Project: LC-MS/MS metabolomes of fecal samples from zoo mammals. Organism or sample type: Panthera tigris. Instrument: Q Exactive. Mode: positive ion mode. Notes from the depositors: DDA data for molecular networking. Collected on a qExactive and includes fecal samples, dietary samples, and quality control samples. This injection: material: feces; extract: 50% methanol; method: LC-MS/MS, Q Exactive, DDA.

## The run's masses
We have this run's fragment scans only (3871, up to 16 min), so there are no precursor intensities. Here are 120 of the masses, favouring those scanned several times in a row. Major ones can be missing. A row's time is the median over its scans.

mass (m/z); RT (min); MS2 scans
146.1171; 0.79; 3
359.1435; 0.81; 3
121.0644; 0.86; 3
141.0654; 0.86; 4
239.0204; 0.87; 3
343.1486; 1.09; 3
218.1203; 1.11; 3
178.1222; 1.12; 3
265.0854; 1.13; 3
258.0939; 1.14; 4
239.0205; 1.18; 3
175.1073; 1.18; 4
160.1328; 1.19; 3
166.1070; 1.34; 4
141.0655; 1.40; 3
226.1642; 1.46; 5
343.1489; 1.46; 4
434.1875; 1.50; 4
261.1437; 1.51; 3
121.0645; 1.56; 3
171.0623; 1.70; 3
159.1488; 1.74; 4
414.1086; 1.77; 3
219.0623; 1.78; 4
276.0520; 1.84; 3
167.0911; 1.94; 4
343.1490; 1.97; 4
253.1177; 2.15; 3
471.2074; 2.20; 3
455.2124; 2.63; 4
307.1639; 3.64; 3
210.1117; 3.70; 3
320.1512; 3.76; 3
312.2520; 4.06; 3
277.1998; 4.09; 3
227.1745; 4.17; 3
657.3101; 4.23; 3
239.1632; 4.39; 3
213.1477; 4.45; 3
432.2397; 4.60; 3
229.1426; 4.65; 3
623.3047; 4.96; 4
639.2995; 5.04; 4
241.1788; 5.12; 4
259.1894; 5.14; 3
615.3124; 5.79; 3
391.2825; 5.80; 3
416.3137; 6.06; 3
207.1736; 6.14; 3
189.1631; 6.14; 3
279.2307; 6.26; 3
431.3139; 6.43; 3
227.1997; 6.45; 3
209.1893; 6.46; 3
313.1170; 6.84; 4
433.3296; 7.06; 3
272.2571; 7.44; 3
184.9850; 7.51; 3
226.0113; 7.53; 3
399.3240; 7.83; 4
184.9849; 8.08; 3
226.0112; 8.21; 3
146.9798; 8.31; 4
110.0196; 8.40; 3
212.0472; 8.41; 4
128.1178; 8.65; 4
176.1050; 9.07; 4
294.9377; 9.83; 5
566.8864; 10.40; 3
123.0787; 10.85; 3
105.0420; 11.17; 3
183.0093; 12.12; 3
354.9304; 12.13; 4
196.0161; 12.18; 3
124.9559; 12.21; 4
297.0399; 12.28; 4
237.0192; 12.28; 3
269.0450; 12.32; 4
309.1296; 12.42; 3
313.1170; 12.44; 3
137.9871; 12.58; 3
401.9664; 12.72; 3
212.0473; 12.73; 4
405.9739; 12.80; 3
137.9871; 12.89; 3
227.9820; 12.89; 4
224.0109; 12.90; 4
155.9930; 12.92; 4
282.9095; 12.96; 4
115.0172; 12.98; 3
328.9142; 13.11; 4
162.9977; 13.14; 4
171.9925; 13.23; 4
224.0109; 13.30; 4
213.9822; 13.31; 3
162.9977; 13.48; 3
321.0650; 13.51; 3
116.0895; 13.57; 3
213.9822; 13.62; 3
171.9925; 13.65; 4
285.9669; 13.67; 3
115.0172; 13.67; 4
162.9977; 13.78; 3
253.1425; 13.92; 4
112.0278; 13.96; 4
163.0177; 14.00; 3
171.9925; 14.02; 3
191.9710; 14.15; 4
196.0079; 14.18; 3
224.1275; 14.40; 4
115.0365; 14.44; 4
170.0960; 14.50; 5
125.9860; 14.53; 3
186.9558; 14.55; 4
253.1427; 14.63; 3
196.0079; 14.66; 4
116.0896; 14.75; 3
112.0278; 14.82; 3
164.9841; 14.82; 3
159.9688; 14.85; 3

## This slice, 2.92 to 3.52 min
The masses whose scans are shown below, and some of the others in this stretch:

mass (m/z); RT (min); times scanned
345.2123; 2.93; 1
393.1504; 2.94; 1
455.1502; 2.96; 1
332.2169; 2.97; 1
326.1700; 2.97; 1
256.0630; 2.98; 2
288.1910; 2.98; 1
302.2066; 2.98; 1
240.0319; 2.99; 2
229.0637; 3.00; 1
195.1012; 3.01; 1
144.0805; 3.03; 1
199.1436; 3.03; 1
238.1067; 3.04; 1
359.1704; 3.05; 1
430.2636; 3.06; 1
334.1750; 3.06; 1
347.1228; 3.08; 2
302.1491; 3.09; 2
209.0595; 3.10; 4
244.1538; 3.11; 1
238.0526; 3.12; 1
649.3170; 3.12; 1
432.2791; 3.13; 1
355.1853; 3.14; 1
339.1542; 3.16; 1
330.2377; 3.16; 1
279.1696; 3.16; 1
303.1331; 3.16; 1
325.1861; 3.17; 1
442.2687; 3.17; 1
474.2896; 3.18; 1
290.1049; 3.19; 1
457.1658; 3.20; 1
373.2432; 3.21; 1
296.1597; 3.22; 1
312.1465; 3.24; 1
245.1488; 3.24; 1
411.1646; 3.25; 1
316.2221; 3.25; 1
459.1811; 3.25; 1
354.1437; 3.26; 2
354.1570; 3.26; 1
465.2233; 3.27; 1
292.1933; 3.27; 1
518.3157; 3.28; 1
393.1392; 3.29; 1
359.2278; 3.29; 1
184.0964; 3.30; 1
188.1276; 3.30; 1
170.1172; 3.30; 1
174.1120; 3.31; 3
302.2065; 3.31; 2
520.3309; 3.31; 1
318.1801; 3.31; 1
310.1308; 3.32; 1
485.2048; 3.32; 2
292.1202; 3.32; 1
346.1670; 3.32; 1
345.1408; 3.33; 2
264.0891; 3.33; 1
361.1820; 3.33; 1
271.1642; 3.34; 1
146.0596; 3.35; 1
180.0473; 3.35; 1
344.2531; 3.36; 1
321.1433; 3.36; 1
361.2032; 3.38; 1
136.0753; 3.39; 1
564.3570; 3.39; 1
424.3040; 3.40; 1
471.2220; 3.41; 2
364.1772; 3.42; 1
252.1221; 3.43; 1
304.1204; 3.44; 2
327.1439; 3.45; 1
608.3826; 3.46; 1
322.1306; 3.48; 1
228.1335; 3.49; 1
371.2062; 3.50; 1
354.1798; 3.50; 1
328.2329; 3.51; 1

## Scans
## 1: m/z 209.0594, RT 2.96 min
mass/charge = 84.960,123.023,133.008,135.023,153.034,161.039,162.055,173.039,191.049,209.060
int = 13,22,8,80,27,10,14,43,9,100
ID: Reads as calcium adduct ion (CaC8H13N2O2+). (p = 0.83)

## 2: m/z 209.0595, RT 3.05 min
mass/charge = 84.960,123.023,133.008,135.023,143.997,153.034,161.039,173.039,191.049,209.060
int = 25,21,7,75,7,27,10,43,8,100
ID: Reads as calcium adduct ion (CaC8H13N2O2+). This scan alone may not settle the call. (p = 0.81)

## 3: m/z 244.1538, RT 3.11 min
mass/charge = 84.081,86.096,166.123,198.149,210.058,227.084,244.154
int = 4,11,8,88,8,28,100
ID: Ion formula probably C12H22NO4+. (p = 0.76). Likely class: Carboxylic acids and derivatives.
Assigned peaks: 84.081 C5H10N+ | 86.096 C5H12N+ | 166.123 C10H16NO+ (C2H6O3 lost) | 198.149 C11H20NO2+ (CH2O2 lost) | 244.154 precursor

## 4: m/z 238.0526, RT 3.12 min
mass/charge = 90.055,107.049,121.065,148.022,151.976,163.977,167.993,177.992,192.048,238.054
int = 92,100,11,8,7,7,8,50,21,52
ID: Ion formula probably C11H12NO3S+. This ion alone may not settle the call. (p = 0.86).
Assigned peaks: 90.055 C3H8NO2+ | 107.049 C7H7O+ | 121.065 C8H9O+ | 148.022 C8H6NS+ (C3H6O3 lost) | 192.048 C10H10NOS+ (CH2O2 lost) | 238.054 precursor

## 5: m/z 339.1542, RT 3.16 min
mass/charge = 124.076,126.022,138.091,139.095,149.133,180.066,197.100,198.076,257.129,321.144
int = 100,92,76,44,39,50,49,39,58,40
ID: Ion formula probably C16H23N2O6+. (p = 0.52).
Assigned peaks: 124.076 C7H10NO+ | 138.091 C8H12NO+ | 149.133 C11H17+ | 180.066 C9H10NO3+ | 198.076 C9H12NO4+ | 257.129 C15H17N2O2+ | 321.144 C16H21N2O5+ (H2O lost)
Structure candidates for C16H22N2O6 [M+H]+, most likely first: CCC(C)C(NC(=O)CN1C(=O)C2C3CCC(O3)C2C1=O)C(=O)O 5% | CCCCC(NC(=O)CN1C(=O)C2C3CCC(O3)C2C1=O)C(=O)O 5% | CC(C)CC(NC(=O)CN1C(=O)C2C3CCC(O3)C2C1=O)C(=O)O 3% | none of these 87%

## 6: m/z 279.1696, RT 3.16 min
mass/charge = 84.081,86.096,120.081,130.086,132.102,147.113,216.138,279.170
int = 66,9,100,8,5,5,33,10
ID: Ion C15H23N2O3+, likely [M+H]+ of C15H22N2O3; structure open. (p = 0.83). Likely class: Carboxylic acids and derivatives.
Assigned peaks: 84.081 C5H10N+ | 86.096 C5H12N+ | 120.081 C8H10N+ | 130.086 C6H12NO2+ | 132.102 C6H14NO2+ | 147.113 C6H15N2O2+ | 216.138 C14H18NO+ (CH5NO2 lost) | 279.170 precursor

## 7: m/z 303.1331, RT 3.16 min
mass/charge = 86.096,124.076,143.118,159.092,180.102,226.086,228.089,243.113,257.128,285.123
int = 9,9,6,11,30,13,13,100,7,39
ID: The ion is C16H19N2O4+. (p = 1.00).
Assigned peaks: 86.096 C5H12N+ | 124.076 C7H10NO+ | 159.092 C10H11N2+ | 180.102 C10H14NO2+ | 226.086 C14H12NO2+ (C2H7NO2 lost) | 228.089 C13H12N2O2+• | 243.113 C14H15N2O2+ (C2H4O2 lost) | 257.128 C15H17N2O2+ (CH2O2 lost) | 285.123 C16H17N2O3+ (H2O lost)

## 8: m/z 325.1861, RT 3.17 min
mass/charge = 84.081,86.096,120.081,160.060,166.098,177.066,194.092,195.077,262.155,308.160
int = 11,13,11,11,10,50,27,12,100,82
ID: The ion is C15H25N4O4+. (p = 0.99).
Assigned peaks: 84.081 C5H10N+ | 86.096 C5H12N+ | 120.081 C8H10N+ | 160.060 C6H10NO4+ | 166.098 C8H12N3O+ | 177.066 C9H9N2O2+ | 194.092 C9H12N3O2+ | 195.077 C9H11N2O3+ | 262.155 C14H20N3O2+ (CH5NO2 lost) | 308.160 C15H22N3O4+ (NH3 lost)

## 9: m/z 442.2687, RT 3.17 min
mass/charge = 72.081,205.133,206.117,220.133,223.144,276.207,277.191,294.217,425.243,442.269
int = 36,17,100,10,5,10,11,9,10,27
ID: Ion C25H36N3O4+, likely [M+H]+ of C25H35N3O4; structure open. (p = 0.96).
Assigned peaks: 72.081 C4H10N+ | 205.133 C12H17N2O+ | 206.117 C12H16NO2+ | 220.133 C13H18NO2+ | 223.144 C12H19N2O2+ | 276.207 C16H26N3O+ | 277.191 C16H25N2O2+ | 294.217 C16H28N3O2+ | 425.243 C25H33N2O4+ (NH3 lost) | 442.269 precursor
Structure candidates for C25H35N3O4 [M+H]+, most likely first: NCCCCN(CCCNC(=O)CCc1ccc(O)cc1)C(=O)CCc1ccc(O)cc1 (in silico) 17% | O=C(CCc1ccc(O)cc1)NCCCCNCCCNC(=O)CCc1ccc(O)cc1 (in silico) 3% | none of these 80%

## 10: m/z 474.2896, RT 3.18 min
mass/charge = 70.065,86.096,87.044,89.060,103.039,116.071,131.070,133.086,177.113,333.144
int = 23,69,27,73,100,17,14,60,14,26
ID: The ion is C20H44NO11+. (p = 0.96).
Assigned peaks: 87.044 C4H7O2+ | 89.060 C4H9O2+ | 103.039 C4H7O3+ | 131.070 C6H11O3+ | 133.086 C6H13O3+ | 177.113 C8H17O4+

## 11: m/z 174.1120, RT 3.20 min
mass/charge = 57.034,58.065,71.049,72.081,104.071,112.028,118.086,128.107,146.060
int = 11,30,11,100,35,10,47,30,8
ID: Ion C8H16NO3+, likely [M+H]+ of C8H15NO3; structure open. (p = 0.98).
Assigned peaks: 57.034 C3H5O+ | 58.065 C3H8N+ | 71.049 C4H7O+ | 72.081 C4H10N+ | 104.071 C4H10NO2+ (C4H6O lost) | 118.086 C5H12NO2+ (C3H4O lost) | 128.107 C7H14NO+ (CH2O2 lost)

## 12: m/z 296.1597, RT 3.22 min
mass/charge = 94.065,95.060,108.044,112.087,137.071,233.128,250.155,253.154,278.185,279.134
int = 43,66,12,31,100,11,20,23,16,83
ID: Ion C14H22N3O4+, likely [M+H]+ of C14H21N3O4; structure open. (p = 0.92). Likely class: Carboxylic acids and derivatives.
Assigned peaks: 94.065 C6H8N+ | 95.060 C5H7N2+ | 108.044 C6H6NO+ | 112.087 C5H10N3+ | 137.071 C7H9N2O+ | 233.128 C13H17N2O2+ (CH5NO2 lost) | 250.155 C13H20N3O2+ (CH2O2 lost) | 253.154 C13H21N2O3+ (HNCO lost) | 279.134 C14H19N2O4+ (NH3 lost)

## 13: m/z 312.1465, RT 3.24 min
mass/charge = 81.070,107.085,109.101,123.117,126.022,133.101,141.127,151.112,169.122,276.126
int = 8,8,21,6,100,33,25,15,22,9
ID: Ion C12H26NO6S+, likely [M+H]+ of C12H25NO6S; structure open. (p = 0.97). Likely class: Fatty Acyls.
Assigned peaks: 81.070 C6H9+ | 107.085 C8H11+ | 109.101 C8H13+ | 123.117 C9H15+ | 126.022 C2H8NO3S+ | 133.101 C10H13+ | 141.127 C9H17O+ | 151.112 C10H15O+ | 169.122 C10H17O2+ | 276.126 C12H22NO4S+ (2 H2O lost)

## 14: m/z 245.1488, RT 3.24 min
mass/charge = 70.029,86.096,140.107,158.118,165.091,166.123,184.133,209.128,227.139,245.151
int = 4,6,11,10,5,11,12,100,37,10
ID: Ion C11H21N2O4+, likely [M+H]+ of C11H20N2O4; structure open. (p = 0.99).
Assigned peaks: 70.029 C3H4NO+ | 86.096 C5H12N+ | 140.107 C8H14NO+ | 158.118 C8H16NO2+ (C3H5NO2 lost) | 165.091 C10H13O2+ | 166.123 C10H16NO+ (CH5NO3 lost) | 184.133 C10H18NO2+ (CH3NO2 lost) | 209.128 C11H17N2O2+ (2 H2O lost) | 227.139 C11H19N2O3+ (H2O lost) | 245.151 precursor

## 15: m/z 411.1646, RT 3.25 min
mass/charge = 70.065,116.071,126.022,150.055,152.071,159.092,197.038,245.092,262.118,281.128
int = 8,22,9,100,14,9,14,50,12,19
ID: Ion C21H23N4O5+, likely [M+H]+ of C21H22N4O5; structure open. (p = 0.77).
Assigned peaks: 70.065 C4H8N+ | 116.071 C5H10NO2+ | 150.055 C8H8NO2+ | 152.071 C8H10NO2+ | 159.092 C10H11N2+ | 245.092 C13H13N2O3+ | 262.118 C13H16N3O3+ | 281.128 C17H17N2O2+
Structure candidates for C21H22N4O5 [M+H]+, most likely first: Cc1ncc(CO)c(C2NC(C(=O)NCC(=O)O)Cc3c2[nH]c2ccccc32)c1O (in silico) 10% | none of these 90%

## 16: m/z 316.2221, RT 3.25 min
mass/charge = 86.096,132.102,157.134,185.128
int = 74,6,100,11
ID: Ion C15H30N3O4+, likely [M+H]+ of C15H29N3O4; structure open. (p = 0.99).
Assigned peaks: 86.096 C5H12N+ | 132.102 C6H14NO2+ | 157.134 C8H17N2O+ | 185.128 C9H17N2O2+
Structure candidates for C15H29N3O4 [M+H]+, most likely first: Ala-Ile-Ile, CCC(C)C(NC(=O)C(NC(=O)C(C)N)C(C)CC)C(=O)O 8% | Ala-Ile-Leu, CCC(C)C(NC(=O)C(C)N)C(=O)NC(CC(C)C)C(=O)O 6% | Ala-Leu-Ile, CCC(C)C(NC(=O)C(CC(C)C)NC(=O)C(C)N)C(=O)O 5% | Ala-Leu-Leu, CC(C)CC(NC(=O)C(CC(C)C)NC(=O)C(C)N)C(=O)O 3% | none of these 78%

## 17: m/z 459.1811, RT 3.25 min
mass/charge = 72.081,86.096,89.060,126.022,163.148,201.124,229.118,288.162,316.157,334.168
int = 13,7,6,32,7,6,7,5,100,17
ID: Ion C17H35N2O8S2+, likely [M+H]+ of C17H34N2O8S2; structure open. (p = 0.90).
Assigned peaks: 72.081 C4H10N+ | 86.096 C5H12N+ | 89.060 C4H9O2+ | 126.022 C2H8NO3S+ | 163.148 C12H19+ | 201.124 C9H17N2O3+ | 229.118 C10H17N2O4+ | 288.162 C14H26NO3S+ | 316.157 C15H26NO4S+ | 334.168 C15H28NO5S+
Structure candidates for C17H34N2O8S2 [M+H]+, most likely first: O=C(CCCCCCCCCCCC(=O)NCCS(=O)(=O)O)NCCS(=O)(=O)O (in silico) 20% | none of these 80%

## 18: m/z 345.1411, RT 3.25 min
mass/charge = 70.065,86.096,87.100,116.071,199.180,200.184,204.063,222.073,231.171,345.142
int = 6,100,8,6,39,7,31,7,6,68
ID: The ion is C16H22N2NaO5+. This ion alone may not settle the call. (p = 0.93).
Assigned peaks: 70.065 C4H8N+ | 86.096 C5H12N+ | 116.071 C5H10NO2+ | 204.063 C9H11NNaO3+ | 222.073 C9H13NNaO4+ | 345.142 precursor

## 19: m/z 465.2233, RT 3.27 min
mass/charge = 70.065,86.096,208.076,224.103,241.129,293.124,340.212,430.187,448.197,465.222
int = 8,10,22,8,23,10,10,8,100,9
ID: Ion formula probably C24H29N6O4+. (p = 0.77).
Assigned peaks: 70.065 C4H8N+ | 86.096 C5H12N+ | 208.076 C14H10NO+ | 224.103 C10H14N3O3+ | 241.129 C10H17N4O3+ | 293.124 C13H17N4O4+ | 430.187 C24H24N5O3+ (H2O + NH3 lost) | 448.197 C24H26N5O4+ (NH3 lost) | 465.222 precursor

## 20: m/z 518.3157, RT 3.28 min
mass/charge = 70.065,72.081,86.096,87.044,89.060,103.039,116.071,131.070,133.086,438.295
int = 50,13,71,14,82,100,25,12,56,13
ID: Ion formula probably C22H48NO12+. This spectrum alone may not be enough to confirm it. (p = 0.71).
Assigned peaks: 87.044 C4H7O2+ | 89.060 C4H9O2+ | 103.039 C4H7O3+ | 131.070 C6H11O3+ | 133.086 C6H13O3+

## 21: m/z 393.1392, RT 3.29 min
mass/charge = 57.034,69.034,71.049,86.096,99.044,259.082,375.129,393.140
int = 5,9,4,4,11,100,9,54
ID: Ion C17H21N4O7+, likely [M+H]+ of C17H20N4O7; structure open. (p = 0.93). Likely class: Pteridines and derivatives.
Assigned peaks: 57.034 C3H5O+ | 69.034 C4H5O+ | 71.049 C4H7O+ | 86.096 C5H12N+ | 99.044 C5H7O2+ | 259.082 C12H11N4O3+ | 375.129 C17H19N4O6+ (H2O lost) | 393.140 precursor
Structure candidates for C17H20N4O7 [M+H]+, most likely first: Cc1cc2nc3c(=O)[nH]c(=O)nc-3n(CC(O)C(O)C(O)CO)c2cc1CO 19% | Riboflavol, Cc1cc2nc3c(=O)n(O)c(=O)nc-3n(CC(O)C(O)C(O)CO)c2cc1C 16% | Cc1cc2c(nc3c(=O)[nH]c(=O)nc-3n2CC(O)C(O)C(O)CO)c(O)c1C (in silico) 9% | Cc1cc2c(cc1C)[n+]([O-])c1c(=O)[nH]c(=O)nc-1n2CC(O)C(O)C(O)CO 5% | Cc1cc2nc3c(=O)[nH]c(=O)nc-3n(CC(O)C(O)C(O)CO)c2c(O)c1C (in silico) 4% | none of these 47%

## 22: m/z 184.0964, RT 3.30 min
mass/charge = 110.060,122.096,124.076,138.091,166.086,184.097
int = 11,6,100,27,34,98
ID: Ion C9H14NO3+, likely [M+H]+ of C9H13NO3; structure open. (p = 0.92).
Assigned peaks: 110.060 C6H8NO+ (C3H6O2 lost) | 122.096 C8H12N+ (CH2O3 lost) | 124.076 C7H10NO+ (C2H4O2 lost) | 138.091 C8H12NO+ (CH2O2 lost) | 166.086 C9H12NO2+ (H2O lost) | 184.097 precursor
Structure candidates for C9H13NO3 [M+H]+, most likely first: CC1(C)OC(=O)C2C(=O)NCCC21 7% | O=C(O)CC12CCCN1C(=O)CC2 (in silico) 4% | none of these 89%

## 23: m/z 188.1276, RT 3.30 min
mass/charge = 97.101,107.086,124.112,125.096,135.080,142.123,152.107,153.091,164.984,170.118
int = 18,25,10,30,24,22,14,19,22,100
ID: [M+H]+ of C9H17NO3; best candidate, uncertain: 9-amino-9-oxononanoic acid, NC(=O)CCCCCCCC(=O)O. (p = 0.52). Likely class: Fatty Acyls.
Assigned peaks: 97.101 C7H13+ (C2H5NO3 lost) | 107.086 C8H11+ | 124.112 C8H14N+ (CH2O2 + H2O lost) | 125.096 C8H13O+ (CH5NO2 lost) | 135.080 C9H11O+ (2 H2O + NH3 lost) | 142.123 C8H16NO+ (CH2O2 lost) | 152.107 C9H14NO+ (2 H2O lost) | 153.091 C9H13O2+ (H2O + NH3 lost) | 170.118 C9H16NO2+ (H2O lost)
Structure candidates for C9H17NO3 [M+H]+, most likely first: 9-amino-9-oxononanoic acid, NC(=O)CCCCCCCC(=O)O 52% | 8-amino-7-oxononanoic acid, CC(N)C(=O)CCCCCC(=O)O 7% | 8-amino-2-methyl-8-oxooctanoic acid, CC(CCCCCC(N)=O)C(=O)O 5% | none of these 36%

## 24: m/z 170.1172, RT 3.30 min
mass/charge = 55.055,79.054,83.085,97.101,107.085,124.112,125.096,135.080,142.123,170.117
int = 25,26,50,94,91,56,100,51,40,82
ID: Appears at about the same time as scan 23, and the two masses fit one molecule, C9H17NO3, as [M+H]+ there and [M+H-H2O]+ here. That would make the ion C9H16NO2+.
Assigned peaks: 55.055 C4H7+ | 79.054 C6H7+ (C3H9NO2 lost) | 83.085 C6H11+ (C3H5NO2 lost) | 97.101 C7H13+ (C2H3NO2 lost) | 107.085 C8H11+ (CH5NO2 lost) | 124.112 C8H14N+ (CH2O2 lost) | 125.096 C8H13O+ (CH3NO lost) | 135.080 C9H11O+ (H2O + NH3 lost) | 142.123 C8H16NO+ (CO lost) | 170.117 precursor

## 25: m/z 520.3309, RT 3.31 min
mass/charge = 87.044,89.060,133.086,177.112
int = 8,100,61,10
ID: [M+NH4]+ of undecaethylene glycol (C22H46O12); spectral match. OCCOCCOCCOCCOCCOCCOCCOCCOCCOCCOCCO. Compound class: Organic oxygen compounds > Organooxygen compounds.
Assigned peaks: 87.044 C4H7O2+ | 89.060 C4H9O2+ | 133.086 C6H13O3+ | 177.112 C8H17O4+

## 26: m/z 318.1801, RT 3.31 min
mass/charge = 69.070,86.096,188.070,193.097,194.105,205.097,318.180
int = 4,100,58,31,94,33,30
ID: Ion formula probably C17H24N3O3+. (p = 0.82).
Assigned peaks: 69.070 C5H9+ | 86.096 C5H12N+ | 188.070 C11H10NO2+ | 193.097 C10H13N2O2+ | 194.105 C10H14N2O2+• | 205.097 C11H13N2O2+ | 318.180 precursor

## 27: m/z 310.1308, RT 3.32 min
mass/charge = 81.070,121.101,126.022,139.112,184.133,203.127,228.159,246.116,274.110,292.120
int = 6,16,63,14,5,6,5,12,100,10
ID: Ion C12H24NO6S+, likely [M+H]+ of C12H23NO6S; structure open. (p = 0.99). Likely class: Fatty Acyls.
Assigned peaks: 81.070 C6H9+ | 121.101 C9H13+ | 126.022 C2H8NO3S+ | 139.112 C9H15O+ | 184.133 C10H18NO2+ | 203.127 C10H19O4+ | 228.159 C12H22NO3+ (H2O3S lost) | 246.116 C11H20NO3S+ (CH2O2 + H2O lost) | 274.110 C12H20NO4S+ (2 H2O lost) | 292.120 C12H22NO5S+ (H2O lost)
Structure candidates for C12H23NO6S [M+H]+, most likely first: O=C(O)CCCCCCCCC(=O)NCCS(=O)(=O)O (in silico) 22% | none of these 78%

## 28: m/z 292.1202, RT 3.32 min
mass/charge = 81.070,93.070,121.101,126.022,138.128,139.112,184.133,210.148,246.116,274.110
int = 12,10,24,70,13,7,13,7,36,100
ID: Comes out with scan 27, and the two masses fit one molecule, C12H23NO6S, as [M+H]+ there and [M+H-H2O]+ here. That would make the ion C12H22NO5S+.
Assigned peaks: 81.070 C6H9+ | 93.070 C7H9+ | 121.101 C9H13+ | 126.022 C2H8NO3S+ | 138.128 C9H16N+ | 139.112 C9H15O+ | 184.133 C10H18NO2+ | 210.148 C12H20NO2+ (H2O3S lost) | 246.116 C11H20NO3S+ (CH2O2 lost) | 274.110 C12H20NO4S+ (H2O lost)

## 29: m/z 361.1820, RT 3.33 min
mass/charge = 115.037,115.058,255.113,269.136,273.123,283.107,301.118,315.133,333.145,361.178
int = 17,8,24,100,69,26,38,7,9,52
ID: No confident formula. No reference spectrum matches.

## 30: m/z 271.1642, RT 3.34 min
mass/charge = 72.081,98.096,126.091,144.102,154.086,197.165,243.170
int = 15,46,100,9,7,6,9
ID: The ion is C13H23N2O4+. (p = 0.97). Likely class: Carboxylic acids and derivatives.
Assigned peaks: 72.081 C4H10N+ | 98.096 C6H12N+ | 126.091 C7H12NO+ | 144.102 C7H14NO2+ | 154.086 C8H12NO2+ | 197.165 C11H21N2O+ (C2H2O3 lost) | 243.170 C12H23N2O3+ (CO lost)

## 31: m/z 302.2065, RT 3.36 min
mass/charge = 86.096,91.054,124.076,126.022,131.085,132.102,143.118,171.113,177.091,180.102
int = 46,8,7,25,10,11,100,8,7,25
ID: Ion C14H28N3O4+, likely [M+H]+ of C14H27N3O4; structure open. (p = 0.95).
Assigned peaks: 86.096 C5H12N+ | 91.054 C7H7+ | 124.076 C7H10NO+ | 131.085 C10H11+ | 132.102 C6H14NO2+ | 143.118 C7H15N2O+ | 171.113 C8H15N2O2+ | 177.091 C11H13O2+
Structure candidates for C14H27N3O4 [M+H]+, most likely first: Gly-Ile-Ile, CCC(C)C(NC(=O)C(NC(=O)CN)C(C)CC)C(=O)O 7% | Gly-Leu-Ile, CCC(C)C(NC(=O)C(CC(C)C)NC(=O)CN)C(=O)O 4% | Gly-Ile-Leu, CCC(C)C(NC(=O)CN)C(=O)NC(CC(C)C)C(=O)O 3% | none of these 86%

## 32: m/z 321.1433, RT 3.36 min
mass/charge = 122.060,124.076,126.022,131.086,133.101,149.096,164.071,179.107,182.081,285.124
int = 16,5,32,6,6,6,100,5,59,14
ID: The ion is C16H21N2O5+. (p = 0.98).
Assigned peaks: 122.060 C7H8NO+ | 124.076 C7H10NO+ | 131.086 C10H11+ | 133.101 C10H13+ | 149.096 C10H13O+ | 164.071 C9H10NO2+ | 179.107 C11H15O2+ | 182.081 C9H12NO3+ | 285.124 C16H17N2O3+ (2 H2O lost)

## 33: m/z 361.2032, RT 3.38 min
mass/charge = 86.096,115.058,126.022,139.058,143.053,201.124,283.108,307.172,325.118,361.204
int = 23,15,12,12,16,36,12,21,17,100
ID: Losses from the precursor: 3 H2O to 307.172. By mass alone: 86.096 C5H12N+. Possible markers: 86.096 (leucine or isoleucine immonium). No confident formula. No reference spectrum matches.

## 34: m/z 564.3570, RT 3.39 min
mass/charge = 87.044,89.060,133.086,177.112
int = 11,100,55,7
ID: Formula C24H50O13, ion [M+NH4]+. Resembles dodecaethylene glycol (OCCOCCOCCOCCOCCOCCOCCOCCOCCOCCOCCOCCO) but not peak for peak; possibly an isomer. Class: Organic oxygen compounds / Organooxygen compounds.
Assigned peaks: 87.044 C4H7O2+ | 89.060 C4H9O2+ | 133.086 C6H13O3+ | 177.112 C8H17O4+

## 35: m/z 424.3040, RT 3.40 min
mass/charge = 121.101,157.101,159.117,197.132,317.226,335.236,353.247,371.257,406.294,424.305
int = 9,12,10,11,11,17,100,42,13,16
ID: The ion is C24H42NO5+. (p = 1.00). Likely class: Steroids and steroid derivatives.
Assigned peaks: 121.101 C9H13+ | 157.101 C12H13+ | 159.117 C12H15+ | 197.132 C15H17+ | 335.236 C24H31O+ | 353.247 C24H33O2+ | 371.257 C24H35O3+ (2 H2O + NH3 lost) | 406.294 C24H40NO4+ (H2O lost) | 424.305 precursor

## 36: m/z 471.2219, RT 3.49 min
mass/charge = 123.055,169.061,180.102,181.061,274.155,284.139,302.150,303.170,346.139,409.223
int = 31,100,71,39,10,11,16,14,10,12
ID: Ion C24H31N4O6+, likely [M+H]+ of C24H30N4O6; structure open. (p = 0.71).
Assigned peaks: 123.055 C6H7N2O+ | 169.061 C7H9N2O3+ | 180.102 C10H14NO2+ | 181.061 C8H9N2O3+ | 274.155 C15H20N3O2+ | 284.139 C16H18N3O2+ | 302.150 C16H20N3O3+ | 303.170 C17H23N2O3+ | 346.139 C17H20N3O5+ | 409.223 C23H29N4O3+ (CH2O3 lost)

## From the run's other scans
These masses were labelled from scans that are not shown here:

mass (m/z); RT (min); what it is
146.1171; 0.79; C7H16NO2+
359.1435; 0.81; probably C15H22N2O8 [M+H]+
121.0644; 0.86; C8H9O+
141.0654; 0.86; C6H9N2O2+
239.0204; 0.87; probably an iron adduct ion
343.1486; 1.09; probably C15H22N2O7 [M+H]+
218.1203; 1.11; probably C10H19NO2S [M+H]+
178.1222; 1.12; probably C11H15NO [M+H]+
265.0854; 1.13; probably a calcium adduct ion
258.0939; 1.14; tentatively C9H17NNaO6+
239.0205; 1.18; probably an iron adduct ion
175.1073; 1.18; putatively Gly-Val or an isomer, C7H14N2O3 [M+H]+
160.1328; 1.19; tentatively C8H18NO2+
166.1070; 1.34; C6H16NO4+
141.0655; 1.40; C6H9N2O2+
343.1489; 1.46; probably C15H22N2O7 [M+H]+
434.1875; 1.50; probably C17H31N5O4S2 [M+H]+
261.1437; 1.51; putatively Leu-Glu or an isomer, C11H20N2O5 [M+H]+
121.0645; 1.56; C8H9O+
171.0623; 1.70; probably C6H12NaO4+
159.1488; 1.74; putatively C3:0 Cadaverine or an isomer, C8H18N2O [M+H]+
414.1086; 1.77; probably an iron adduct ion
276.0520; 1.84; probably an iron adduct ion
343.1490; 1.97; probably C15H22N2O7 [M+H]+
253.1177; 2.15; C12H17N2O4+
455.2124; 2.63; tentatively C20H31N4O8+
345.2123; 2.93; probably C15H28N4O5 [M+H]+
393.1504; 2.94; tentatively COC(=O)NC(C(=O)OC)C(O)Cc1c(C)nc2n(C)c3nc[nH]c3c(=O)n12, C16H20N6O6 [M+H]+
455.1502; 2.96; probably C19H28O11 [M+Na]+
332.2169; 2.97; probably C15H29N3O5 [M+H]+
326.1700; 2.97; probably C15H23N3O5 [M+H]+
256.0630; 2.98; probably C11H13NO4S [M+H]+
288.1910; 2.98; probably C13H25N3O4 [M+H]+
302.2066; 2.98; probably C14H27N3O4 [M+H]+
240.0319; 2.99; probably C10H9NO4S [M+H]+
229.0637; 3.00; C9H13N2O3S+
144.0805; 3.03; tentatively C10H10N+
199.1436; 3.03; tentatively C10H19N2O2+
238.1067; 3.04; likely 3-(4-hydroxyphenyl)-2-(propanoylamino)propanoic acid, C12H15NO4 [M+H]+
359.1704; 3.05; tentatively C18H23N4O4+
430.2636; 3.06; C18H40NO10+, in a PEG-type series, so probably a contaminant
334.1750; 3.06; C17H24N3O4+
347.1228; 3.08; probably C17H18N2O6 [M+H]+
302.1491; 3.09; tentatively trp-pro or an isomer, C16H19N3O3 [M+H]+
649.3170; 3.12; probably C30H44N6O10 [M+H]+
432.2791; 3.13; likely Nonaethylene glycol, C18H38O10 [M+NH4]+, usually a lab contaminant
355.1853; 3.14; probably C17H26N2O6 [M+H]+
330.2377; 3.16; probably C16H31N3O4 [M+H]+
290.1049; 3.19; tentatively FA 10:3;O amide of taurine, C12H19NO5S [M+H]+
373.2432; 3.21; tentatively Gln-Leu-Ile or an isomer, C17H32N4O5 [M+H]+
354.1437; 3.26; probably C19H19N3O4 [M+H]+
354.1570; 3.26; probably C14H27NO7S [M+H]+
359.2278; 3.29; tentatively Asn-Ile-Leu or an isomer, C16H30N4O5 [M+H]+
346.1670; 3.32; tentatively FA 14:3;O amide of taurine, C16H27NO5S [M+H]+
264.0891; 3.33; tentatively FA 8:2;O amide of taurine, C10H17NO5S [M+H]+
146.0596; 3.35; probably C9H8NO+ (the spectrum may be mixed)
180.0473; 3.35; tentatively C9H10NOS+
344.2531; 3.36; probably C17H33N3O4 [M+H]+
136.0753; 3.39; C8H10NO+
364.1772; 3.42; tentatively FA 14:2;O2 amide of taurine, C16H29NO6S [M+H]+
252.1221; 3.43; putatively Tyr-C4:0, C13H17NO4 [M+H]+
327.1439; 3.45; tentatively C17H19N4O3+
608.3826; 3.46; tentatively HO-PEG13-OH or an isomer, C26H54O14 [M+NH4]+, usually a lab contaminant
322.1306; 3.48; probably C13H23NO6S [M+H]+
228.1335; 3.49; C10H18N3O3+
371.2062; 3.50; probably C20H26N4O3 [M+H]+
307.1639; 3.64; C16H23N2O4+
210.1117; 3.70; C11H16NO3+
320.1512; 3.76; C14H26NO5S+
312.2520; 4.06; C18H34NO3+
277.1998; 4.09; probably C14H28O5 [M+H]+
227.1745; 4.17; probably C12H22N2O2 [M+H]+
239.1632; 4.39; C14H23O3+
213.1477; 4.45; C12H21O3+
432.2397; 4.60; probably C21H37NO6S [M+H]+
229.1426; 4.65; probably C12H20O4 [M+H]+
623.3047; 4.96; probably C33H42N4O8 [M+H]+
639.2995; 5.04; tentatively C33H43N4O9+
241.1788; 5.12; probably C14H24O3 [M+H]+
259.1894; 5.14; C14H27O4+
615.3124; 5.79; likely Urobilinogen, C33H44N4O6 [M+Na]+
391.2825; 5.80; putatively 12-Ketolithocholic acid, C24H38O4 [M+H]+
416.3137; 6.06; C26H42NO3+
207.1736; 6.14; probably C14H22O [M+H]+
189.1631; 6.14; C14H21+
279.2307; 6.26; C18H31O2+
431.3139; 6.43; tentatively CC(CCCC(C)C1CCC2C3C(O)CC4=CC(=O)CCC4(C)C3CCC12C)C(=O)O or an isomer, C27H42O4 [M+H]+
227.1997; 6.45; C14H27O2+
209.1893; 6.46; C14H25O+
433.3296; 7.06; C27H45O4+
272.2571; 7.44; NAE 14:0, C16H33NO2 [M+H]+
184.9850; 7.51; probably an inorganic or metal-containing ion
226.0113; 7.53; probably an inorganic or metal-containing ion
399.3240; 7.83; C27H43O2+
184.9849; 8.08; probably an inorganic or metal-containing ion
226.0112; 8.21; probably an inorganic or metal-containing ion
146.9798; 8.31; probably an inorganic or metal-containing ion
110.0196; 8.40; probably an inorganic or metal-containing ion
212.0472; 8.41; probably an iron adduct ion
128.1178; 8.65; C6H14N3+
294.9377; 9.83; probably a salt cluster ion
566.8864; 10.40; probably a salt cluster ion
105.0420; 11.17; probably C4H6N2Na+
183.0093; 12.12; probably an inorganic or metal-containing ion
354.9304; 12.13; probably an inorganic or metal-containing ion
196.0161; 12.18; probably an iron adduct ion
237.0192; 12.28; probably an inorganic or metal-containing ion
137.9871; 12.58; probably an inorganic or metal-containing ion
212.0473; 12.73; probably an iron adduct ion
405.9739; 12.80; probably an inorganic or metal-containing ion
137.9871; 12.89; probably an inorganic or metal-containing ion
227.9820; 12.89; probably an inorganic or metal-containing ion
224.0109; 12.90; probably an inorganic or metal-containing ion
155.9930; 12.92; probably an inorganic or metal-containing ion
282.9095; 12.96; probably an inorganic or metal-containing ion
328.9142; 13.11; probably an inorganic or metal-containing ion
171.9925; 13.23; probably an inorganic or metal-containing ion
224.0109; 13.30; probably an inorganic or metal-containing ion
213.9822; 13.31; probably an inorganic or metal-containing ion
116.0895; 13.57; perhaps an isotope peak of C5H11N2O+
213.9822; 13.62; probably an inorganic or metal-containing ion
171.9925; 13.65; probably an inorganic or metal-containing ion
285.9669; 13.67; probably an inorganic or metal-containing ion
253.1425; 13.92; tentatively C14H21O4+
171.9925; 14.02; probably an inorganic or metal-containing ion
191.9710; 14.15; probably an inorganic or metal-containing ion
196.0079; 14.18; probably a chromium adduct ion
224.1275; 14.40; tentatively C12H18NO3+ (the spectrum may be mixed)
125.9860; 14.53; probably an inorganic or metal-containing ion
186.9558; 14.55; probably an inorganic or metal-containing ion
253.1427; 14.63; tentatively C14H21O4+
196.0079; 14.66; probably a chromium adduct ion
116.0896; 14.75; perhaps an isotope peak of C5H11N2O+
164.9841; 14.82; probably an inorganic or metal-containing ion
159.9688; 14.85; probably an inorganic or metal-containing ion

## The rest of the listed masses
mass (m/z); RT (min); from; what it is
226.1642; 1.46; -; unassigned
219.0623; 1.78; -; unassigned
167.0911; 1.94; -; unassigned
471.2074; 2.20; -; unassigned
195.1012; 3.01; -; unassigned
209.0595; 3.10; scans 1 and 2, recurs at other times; probably a calcium adduct ion (perhaps background, or a peak's tail)
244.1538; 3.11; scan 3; tentatively C12H22NO4+
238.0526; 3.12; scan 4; tentatively C11H12NO3S+
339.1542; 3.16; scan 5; tentatively C16H23N2O6+
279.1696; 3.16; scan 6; probably C15H22N2O3 [M+H]+
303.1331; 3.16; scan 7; C16H19N2O4+
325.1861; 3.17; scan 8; C15H25N4O4+
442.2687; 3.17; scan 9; probably C25H35N3O4 [M+H]+
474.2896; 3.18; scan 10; C20H44NO11+, in a PEG-type series, so probably a contaminant
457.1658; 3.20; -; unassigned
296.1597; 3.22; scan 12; probably C14H21N3O4 [M+H]+
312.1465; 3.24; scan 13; probably C12H25NO6S [M+H]+
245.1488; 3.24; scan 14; probably C11H20N2O4 [M+H]+
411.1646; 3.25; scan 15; probably C21H22N4O5 [M+H]+
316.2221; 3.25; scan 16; probably C15H29N3O4 [M+H]+
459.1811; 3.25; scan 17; probably C17H34N2O8S2 [M+H]+
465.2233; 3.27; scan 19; tentatively C24H29N6O4+
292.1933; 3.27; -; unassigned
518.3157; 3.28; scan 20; tentatively C22H48NO12+, in a PEG-type series, so probably a contaminant
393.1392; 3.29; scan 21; probably C17H20N4O7 [M+H]+
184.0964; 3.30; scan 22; probably C9H13NO3 [M+H]+
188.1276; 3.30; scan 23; tentatively 9-amino-9-oxononanoic acid, C9H17NO3 [M+H]+
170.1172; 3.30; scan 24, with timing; probably [M+H-H2O]+ of the molecule that gives 188.1276 (tentatively 9-amino-9-oxononanoic acid)
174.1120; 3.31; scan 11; probably C8H15NO3 [M+H]+
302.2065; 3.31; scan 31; probably C14H27N3O4 [M+H]+
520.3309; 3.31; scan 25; putatively undecaethylene glycol, C22H46O12 [M+NH4]+, usually a lab contaminant
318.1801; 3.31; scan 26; tentatively C17H24N3O3+
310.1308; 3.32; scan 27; probably C12H23NO6S [M+H]+
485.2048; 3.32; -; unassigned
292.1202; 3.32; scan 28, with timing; probably [M+H-H2O]+ of the molecule that gives 310.1308 (C12H23NO6S)
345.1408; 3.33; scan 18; probably C16H22N2NaO5+
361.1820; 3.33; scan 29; unassigned
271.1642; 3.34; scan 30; C13H23N2O4+
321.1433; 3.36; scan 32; C16H21N2O5+
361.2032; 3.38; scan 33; unassigned
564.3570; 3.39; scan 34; tentatively dodecaethylene glycol or an isomer, C24H50O13 [M+NH4]+, usually a lab contaminant
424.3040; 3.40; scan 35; C24H42NO5+
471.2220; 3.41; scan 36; probably C24H30N4O6 [M+H]+
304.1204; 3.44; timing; probably [M+H-H2O]+ of the molecule that gives 322.1306 (C13H23NO6S)
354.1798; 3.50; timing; probably [M+H-NH3]+ of the molecule that gives 371.2062 (C20H26N4O3)
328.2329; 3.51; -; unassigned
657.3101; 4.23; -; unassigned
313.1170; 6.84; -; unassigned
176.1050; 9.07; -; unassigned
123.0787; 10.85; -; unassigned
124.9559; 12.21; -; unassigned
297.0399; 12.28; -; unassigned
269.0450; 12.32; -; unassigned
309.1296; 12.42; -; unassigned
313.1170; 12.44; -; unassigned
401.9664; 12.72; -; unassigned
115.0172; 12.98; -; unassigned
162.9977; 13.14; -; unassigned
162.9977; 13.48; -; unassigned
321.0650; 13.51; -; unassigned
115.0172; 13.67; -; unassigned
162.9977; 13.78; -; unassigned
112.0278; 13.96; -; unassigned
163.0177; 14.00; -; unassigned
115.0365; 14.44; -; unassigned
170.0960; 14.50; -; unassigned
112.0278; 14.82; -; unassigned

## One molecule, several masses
- At 3.30 min, 2 masses probably come from one molecule, tentatively 9-amino-9-oxononanoic acid (C9H17NO3): 188.1276 [M+H]+ and 170.1172 [M+H-H2O]+.
- At 3.32 min, 2 masses probably come from one molecule, C12H23NO6S: 310.1308 [M+H]+ and 292.1202 [M+H-H2O]+.
- At 3.48 min, 2 masses probably come from one molecule, C13H23NO6S: 322.1306 [M+H]+ and 304.1204 [M+H-H2O]+.
- At 3.50 min, 2 masses probably come from one molecule, C20H26N4O3: 371.2062 [M+H]+ and 354.1798 [M+H-NH3]+.